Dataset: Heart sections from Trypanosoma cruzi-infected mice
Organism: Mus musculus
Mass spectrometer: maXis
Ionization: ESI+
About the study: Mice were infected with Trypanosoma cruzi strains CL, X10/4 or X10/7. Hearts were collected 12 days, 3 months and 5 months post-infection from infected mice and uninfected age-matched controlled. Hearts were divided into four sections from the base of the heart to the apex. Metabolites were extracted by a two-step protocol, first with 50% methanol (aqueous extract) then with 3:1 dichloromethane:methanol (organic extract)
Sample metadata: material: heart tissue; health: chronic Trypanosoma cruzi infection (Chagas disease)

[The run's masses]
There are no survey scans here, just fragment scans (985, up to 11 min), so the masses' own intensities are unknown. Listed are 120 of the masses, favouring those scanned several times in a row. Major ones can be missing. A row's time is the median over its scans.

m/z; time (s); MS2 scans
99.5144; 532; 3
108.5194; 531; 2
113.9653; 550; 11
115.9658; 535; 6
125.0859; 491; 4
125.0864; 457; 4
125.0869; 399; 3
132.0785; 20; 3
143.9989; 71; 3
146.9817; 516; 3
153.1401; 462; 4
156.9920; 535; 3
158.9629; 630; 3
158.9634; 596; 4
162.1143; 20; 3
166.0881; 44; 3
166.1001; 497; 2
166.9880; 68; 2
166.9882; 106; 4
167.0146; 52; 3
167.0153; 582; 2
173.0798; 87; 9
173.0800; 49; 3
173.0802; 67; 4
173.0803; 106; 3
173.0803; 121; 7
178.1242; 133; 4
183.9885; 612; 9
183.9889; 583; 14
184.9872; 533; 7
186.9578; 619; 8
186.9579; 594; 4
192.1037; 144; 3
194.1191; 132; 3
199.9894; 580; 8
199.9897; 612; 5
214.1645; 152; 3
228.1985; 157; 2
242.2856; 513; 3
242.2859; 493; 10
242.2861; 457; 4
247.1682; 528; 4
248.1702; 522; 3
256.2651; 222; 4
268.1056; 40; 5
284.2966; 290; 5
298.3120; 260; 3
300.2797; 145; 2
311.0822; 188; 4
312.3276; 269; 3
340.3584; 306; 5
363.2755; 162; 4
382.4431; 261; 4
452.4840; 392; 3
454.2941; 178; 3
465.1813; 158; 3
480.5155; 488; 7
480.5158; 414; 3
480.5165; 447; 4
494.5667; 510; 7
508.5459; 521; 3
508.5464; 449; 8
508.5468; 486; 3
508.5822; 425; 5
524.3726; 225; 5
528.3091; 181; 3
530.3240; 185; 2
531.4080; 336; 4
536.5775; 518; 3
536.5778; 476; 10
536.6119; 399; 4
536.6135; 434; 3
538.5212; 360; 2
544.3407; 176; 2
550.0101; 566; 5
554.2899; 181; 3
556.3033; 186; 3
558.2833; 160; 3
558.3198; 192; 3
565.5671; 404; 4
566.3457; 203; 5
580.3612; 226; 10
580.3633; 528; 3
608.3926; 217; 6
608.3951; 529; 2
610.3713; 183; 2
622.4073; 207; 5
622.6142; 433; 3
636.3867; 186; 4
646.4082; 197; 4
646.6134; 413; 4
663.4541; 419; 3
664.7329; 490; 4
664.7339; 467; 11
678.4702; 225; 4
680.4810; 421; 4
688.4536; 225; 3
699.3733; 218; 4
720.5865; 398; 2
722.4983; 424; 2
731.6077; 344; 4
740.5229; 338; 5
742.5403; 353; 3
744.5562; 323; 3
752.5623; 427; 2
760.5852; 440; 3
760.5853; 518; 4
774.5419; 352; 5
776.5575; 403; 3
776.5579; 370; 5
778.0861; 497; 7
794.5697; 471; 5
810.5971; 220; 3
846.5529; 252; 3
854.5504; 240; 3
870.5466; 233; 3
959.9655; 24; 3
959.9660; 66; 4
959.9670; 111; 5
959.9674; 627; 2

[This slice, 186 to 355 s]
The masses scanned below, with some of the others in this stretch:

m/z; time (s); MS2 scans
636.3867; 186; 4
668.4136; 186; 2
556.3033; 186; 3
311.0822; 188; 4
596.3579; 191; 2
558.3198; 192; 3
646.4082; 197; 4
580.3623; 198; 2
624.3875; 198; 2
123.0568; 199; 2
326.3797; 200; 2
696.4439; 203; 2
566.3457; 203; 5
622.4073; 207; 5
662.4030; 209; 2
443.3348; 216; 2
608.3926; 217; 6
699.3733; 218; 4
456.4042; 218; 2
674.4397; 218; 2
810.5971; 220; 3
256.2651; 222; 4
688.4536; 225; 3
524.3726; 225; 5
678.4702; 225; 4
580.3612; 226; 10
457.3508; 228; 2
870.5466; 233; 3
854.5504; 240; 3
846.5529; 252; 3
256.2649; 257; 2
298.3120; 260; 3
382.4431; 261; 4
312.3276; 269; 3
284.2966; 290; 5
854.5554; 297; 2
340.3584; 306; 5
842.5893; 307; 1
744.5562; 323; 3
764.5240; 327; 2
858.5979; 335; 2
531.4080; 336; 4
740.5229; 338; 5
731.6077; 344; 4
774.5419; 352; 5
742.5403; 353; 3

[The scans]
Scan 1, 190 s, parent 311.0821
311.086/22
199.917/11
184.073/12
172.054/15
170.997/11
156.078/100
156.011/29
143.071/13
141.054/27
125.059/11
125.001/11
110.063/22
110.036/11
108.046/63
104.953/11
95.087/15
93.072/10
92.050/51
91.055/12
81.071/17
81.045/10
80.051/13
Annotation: Tentatively Sulfadimethoxine, COc1cc(NS(=O)(=O)c2ccc(N)cc2)nc(OC)n1 (C12H14N4O4S, [M+H]+). Estimated probability 0.64. Likely class: Benzene and substituted derivatives.
Ranked candidates for C12H14N4O4S [M+H]+: Sulfadimethoxine, COc1cc(NS(=O)(=O)c2ccc(N)cc2)nc(OC)n1: 0.64; Sulfadoxine, COc1ncnc(NS(=O)(=O)c2ccc(N)cc2)c1OC: 0.20; sulphamoprine, COc1cc(OC)nc(NS(=O)(=O)c2ccc(N)cc2)n1: 0.11; none of these: 0.05
Peaks: 81.045 C4H5N2+; 81.071 C6H9+; 91.055 C7H7+; 92.050 C6H6N+; 95.087 C7H11+; 110.036 C4H4N3O+; 141.054 C7H9O3+ loss of C5H6N4OS; 143.071 C7H11O3+ loss of C5H4N4OS; 156.011 C6H6NO2S+ loss of C6H9N3O2; 156.078 C6H10N3O2+ loss of C6H5NO2S; 170.997 C4H3N4O2S+ loss of C8H12O2; 172.054 C6H10N3OS+ loss of C6H5NO3

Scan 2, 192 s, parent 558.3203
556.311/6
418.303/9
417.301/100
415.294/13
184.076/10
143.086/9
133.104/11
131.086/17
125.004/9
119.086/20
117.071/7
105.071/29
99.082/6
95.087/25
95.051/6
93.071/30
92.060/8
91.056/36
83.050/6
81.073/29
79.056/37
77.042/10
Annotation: The ion is C28H49NO8P+. Estimated probability 0.97. Likely class: Glycerophospholipids. A better scan would help confirm this.
Peaks: 83.050 C5H7O+; 91.056 C7H7+; 93.071 C7H9+; 99.082 C6H11O+; 105.071 C8H9+; 117.071 C9H9+; 119.086 C9H11+; 131.086 C10H11+; 143.086 C11H11+; 184.076 C12H10NO+; 417.301 C26H41O4+ loss of C2H8NO4P

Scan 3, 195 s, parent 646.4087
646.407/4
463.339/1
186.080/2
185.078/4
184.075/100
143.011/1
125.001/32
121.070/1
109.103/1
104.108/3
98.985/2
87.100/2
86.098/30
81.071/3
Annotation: Tentative composition C33H61NO9P+.
Peaks: 86.098 C5H12N+; 646.407 precursor

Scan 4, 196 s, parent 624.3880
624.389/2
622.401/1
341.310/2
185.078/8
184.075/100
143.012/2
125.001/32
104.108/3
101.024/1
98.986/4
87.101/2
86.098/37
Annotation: Tentatively the lipid PC 22:1;O2 (C30H58NO10P, [M+H]+). Estimated probability 0.94.
Peaks: 86.098 C5H12N+; 98.986 H4O4P+; 624.389 precursor

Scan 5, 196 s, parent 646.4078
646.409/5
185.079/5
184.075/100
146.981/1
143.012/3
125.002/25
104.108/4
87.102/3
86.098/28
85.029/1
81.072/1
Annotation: Tentative composition C33H61NO9P+.
Peaks: 86.098 C5H12N+; 646.409 precursor

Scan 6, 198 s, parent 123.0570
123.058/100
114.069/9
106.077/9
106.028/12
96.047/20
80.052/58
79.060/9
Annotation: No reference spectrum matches. No formula scored well. Losses from the precursor: HCN to 96.047, HNCO to 80.052.

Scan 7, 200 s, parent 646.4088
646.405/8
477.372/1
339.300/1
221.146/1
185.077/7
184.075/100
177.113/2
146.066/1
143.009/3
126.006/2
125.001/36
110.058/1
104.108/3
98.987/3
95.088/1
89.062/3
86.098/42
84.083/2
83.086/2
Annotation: Tentative composition C33H61NO9P+.
Peaks: 86.098 C5H12N+; 646.405 precursor

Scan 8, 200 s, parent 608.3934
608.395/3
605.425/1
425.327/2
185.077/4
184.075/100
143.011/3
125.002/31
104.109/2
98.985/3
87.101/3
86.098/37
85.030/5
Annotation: Tentatively the lipid PC 22:1;O (C30H58NO9P, [M+H]+). Estimated probability 0.65.
Peaks: 85.030 C4H5O2+; 86.098 C5H12N+; 608.395 precursor

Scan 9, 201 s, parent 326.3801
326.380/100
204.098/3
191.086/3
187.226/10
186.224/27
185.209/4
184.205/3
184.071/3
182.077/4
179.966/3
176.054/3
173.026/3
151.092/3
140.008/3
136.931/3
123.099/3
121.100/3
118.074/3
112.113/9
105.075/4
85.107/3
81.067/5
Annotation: [M]+ of C22H48N; a weak lead is Didecyl-dimethylammonium, CCCCCCCCCC[N+](C)(C)CCCCCCCCCC or something close to it.

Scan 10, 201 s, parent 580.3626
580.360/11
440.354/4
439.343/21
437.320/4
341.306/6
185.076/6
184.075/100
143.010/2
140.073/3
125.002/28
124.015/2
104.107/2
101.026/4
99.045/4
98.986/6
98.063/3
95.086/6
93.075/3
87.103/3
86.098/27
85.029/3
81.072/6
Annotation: Tentative composition C28H55NO9P+. Estimated probability 0.81. Likely class: Glycerophospholipids.
Peaks: 95.086 C7H11+; 99.045 C5H7O2+; 341.306 C21H41O3+; 439.343 C26H47O5+ loss of C2H8NO4P; 440.354 C22H51NO5P+ loss of C6H4O4; 580.360 precursor

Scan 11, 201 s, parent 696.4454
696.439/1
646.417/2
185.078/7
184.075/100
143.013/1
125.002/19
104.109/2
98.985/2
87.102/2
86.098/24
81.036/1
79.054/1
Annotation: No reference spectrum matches. Tentative formulas, best first: C39H63NNaO8+ 0.08. Small ions: 86.098 C5H12N+.

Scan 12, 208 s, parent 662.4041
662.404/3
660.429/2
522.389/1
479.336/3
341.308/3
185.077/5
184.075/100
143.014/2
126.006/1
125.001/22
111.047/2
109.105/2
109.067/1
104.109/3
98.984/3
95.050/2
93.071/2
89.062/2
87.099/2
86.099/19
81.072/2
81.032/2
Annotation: Tentative composition C33H61NO10P+.

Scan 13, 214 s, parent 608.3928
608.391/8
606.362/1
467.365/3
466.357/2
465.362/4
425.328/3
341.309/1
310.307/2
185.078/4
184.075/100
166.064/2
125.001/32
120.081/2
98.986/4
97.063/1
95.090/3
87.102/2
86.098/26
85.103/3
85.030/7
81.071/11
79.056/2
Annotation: Tentatively the lipid PC 22:1;O (C30H58NO9P, [M+H]+). Estimated probability 0.63.
Peaks: 81.071 C6H9+; 85.030 C4H5O2+; 86.098 C5H12N+; 98.986 H4O4P+; 608.391 precursor

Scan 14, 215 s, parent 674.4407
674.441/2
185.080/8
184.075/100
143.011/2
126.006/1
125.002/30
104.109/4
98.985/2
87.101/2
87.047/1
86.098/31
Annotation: Tentative composition C35H65NO9P+. Estimated probability 0.90. Likely class: Glycerophospholipids.
Peaks: 86.098 C5H12N+; 104.109 C5H14NO+; 674.441 precursor

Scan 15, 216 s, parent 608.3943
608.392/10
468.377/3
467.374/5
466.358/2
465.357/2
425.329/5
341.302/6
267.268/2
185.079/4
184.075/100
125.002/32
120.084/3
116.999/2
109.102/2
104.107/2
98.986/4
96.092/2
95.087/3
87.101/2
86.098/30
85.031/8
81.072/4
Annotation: Tentatively the lipid PC 22:1;O (C30H58NO9P, [M+H]+). Estimated probability 0.62.
Peaks: 81.072 C6H9+; 86.098 C5H12N+; 98.986 H4O4P+; 425.329 C25H45O5+ loss of C5H14NO4P; 467.374 C28H51O5+ loss of C2H8NO4P; 608.392 precursor

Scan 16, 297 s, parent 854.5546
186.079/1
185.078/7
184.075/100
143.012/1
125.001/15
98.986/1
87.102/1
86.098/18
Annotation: Tentatively the lipid PC 38:6;O3 (C46H80NO11P, [M+H]+). Estimated probability 0.64.

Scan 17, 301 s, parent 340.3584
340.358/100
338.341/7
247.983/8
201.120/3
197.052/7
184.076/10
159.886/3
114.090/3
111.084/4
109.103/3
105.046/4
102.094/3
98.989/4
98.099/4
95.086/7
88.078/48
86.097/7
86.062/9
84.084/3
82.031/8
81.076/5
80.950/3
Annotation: Tentative composition C22H46NO+. A better scan would help confirm this.

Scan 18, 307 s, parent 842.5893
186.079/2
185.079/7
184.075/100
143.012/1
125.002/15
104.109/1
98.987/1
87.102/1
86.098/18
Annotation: Tentatively the lipid PC 38:4;O2 (C46H84NO10P, [M+H]+). Estimated probability 0.68.

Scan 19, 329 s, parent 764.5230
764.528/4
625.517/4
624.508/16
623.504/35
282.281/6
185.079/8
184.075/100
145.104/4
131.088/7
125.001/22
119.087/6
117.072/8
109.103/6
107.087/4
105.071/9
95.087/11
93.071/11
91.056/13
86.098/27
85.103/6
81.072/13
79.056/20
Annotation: Tentative composition C43H75NO8P+. Estimated probability 0.76. Likely class: Glycerophospholipids.
Peaks: 79.056 C6H7+; 81.072 C6H9+; 85.103 C6H13+; 86.098 C5H12N+; 91.056 C7H7+; 93.071 C7H9+; 95.087 C7H11+; 105.071 C8H9+; 107.087 C8H11+; 109.103 C8H13+; 117.072 C9H9+; 119.087 C9H11+; 282.281 C18H36NO+; 623.504 C41H67O4+ loss of C2H8NO4P; 764.528 precursor

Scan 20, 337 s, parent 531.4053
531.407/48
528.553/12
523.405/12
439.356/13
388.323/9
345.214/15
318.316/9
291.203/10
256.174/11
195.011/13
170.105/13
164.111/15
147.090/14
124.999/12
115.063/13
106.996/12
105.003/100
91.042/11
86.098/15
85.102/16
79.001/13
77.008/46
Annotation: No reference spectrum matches. No formula scored well. Small ions: 86.098 C5H12N+, 85.102 C6H13+. Possible markers: 86.098 (leucine or isoleucine immonium).

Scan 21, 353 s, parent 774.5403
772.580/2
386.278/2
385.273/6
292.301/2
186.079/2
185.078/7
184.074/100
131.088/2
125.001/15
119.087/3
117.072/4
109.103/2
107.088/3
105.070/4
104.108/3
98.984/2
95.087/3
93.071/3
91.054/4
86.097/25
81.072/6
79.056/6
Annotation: Tentative composition C45H77NO7P+. Estimated probability 0.87. Likely class: Glycerophospholipids. A better scan would help confirm this.
Peaks: 79.056 C6H7+; 81.072 C6H9+; 86.097 C5H12N+; 91.054 C7H7+; 105.070 C8H9+; 117.072 C9H9+

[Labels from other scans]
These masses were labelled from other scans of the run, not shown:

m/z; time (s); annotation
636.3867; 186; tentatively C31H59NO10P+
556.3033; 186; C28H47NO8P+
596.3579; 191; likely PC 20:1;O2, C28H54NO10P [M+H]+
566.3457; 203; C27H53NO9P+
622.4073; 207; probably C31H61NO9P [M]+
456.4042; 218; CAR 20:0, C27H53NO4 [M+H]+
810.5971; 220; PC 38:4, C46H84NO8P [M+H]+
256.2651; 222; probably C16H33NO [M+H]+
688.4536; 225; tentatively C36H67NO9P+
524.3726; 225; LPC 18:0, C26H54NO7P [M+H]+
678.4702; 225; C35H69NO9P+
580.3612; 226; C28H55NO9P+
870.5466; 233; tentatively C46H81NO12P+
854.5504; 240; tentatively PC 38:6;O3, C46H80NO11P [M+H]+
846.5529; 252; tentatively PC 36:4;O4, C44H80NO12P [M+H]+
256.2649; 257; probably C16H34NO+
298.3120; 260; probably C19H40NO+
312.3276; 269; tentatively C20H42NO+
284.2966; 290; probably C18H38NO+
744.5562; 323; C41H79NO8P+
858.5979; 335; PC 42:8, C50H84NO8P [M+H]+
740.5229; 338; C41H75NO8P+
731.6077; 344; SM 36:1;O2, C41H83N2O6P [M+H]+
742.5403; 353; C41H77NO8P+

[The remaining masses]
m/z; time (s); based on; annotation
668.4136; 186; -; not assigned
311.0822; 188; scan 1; tentatively Sulfadimethoxine, C12H14N4O4S [M+H]+, often an added standard
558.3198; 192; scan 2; probably C28H49NO8P+
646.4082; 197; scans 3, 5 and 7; tentatively C33H61NO9P+
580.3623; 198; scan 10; tentatively C28H55NO9P+
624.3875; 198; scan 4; tentatively PC 22:1;O2, C30H58NO10P [M+H]+
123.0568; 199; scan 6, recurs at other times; not assigned (perhaps background, or a peak's tail)
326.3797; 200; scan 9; tentatively Didecyl-dimethylammonium or an isomer, C22H48N [M]+, usually a lab contaminant
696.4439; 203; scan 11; not assigned
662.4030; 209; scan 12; tentatively C33H61NO10P+
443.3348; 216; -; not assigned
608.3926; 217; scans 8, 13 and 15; tentatively PC 22:1;O, C30H58NO9P [M+H]+
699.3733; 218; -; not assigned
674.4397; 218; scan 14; tentatively C35H65NO9P+
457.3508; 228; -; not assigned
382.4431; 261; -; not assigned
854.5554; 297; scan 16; tentatively PC 38:6;O3, C46H80NO11P [M+H]+
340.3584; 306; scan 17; tentatively C22H46NO+
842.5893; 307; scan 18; tentatively PC 38:4;O2, C46H84NO10P [M+H]+
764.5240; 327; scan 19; tentatively C43H75NO8P+
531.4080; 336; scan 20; not assigned
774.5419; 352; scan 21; tentatively C45H77NO7P+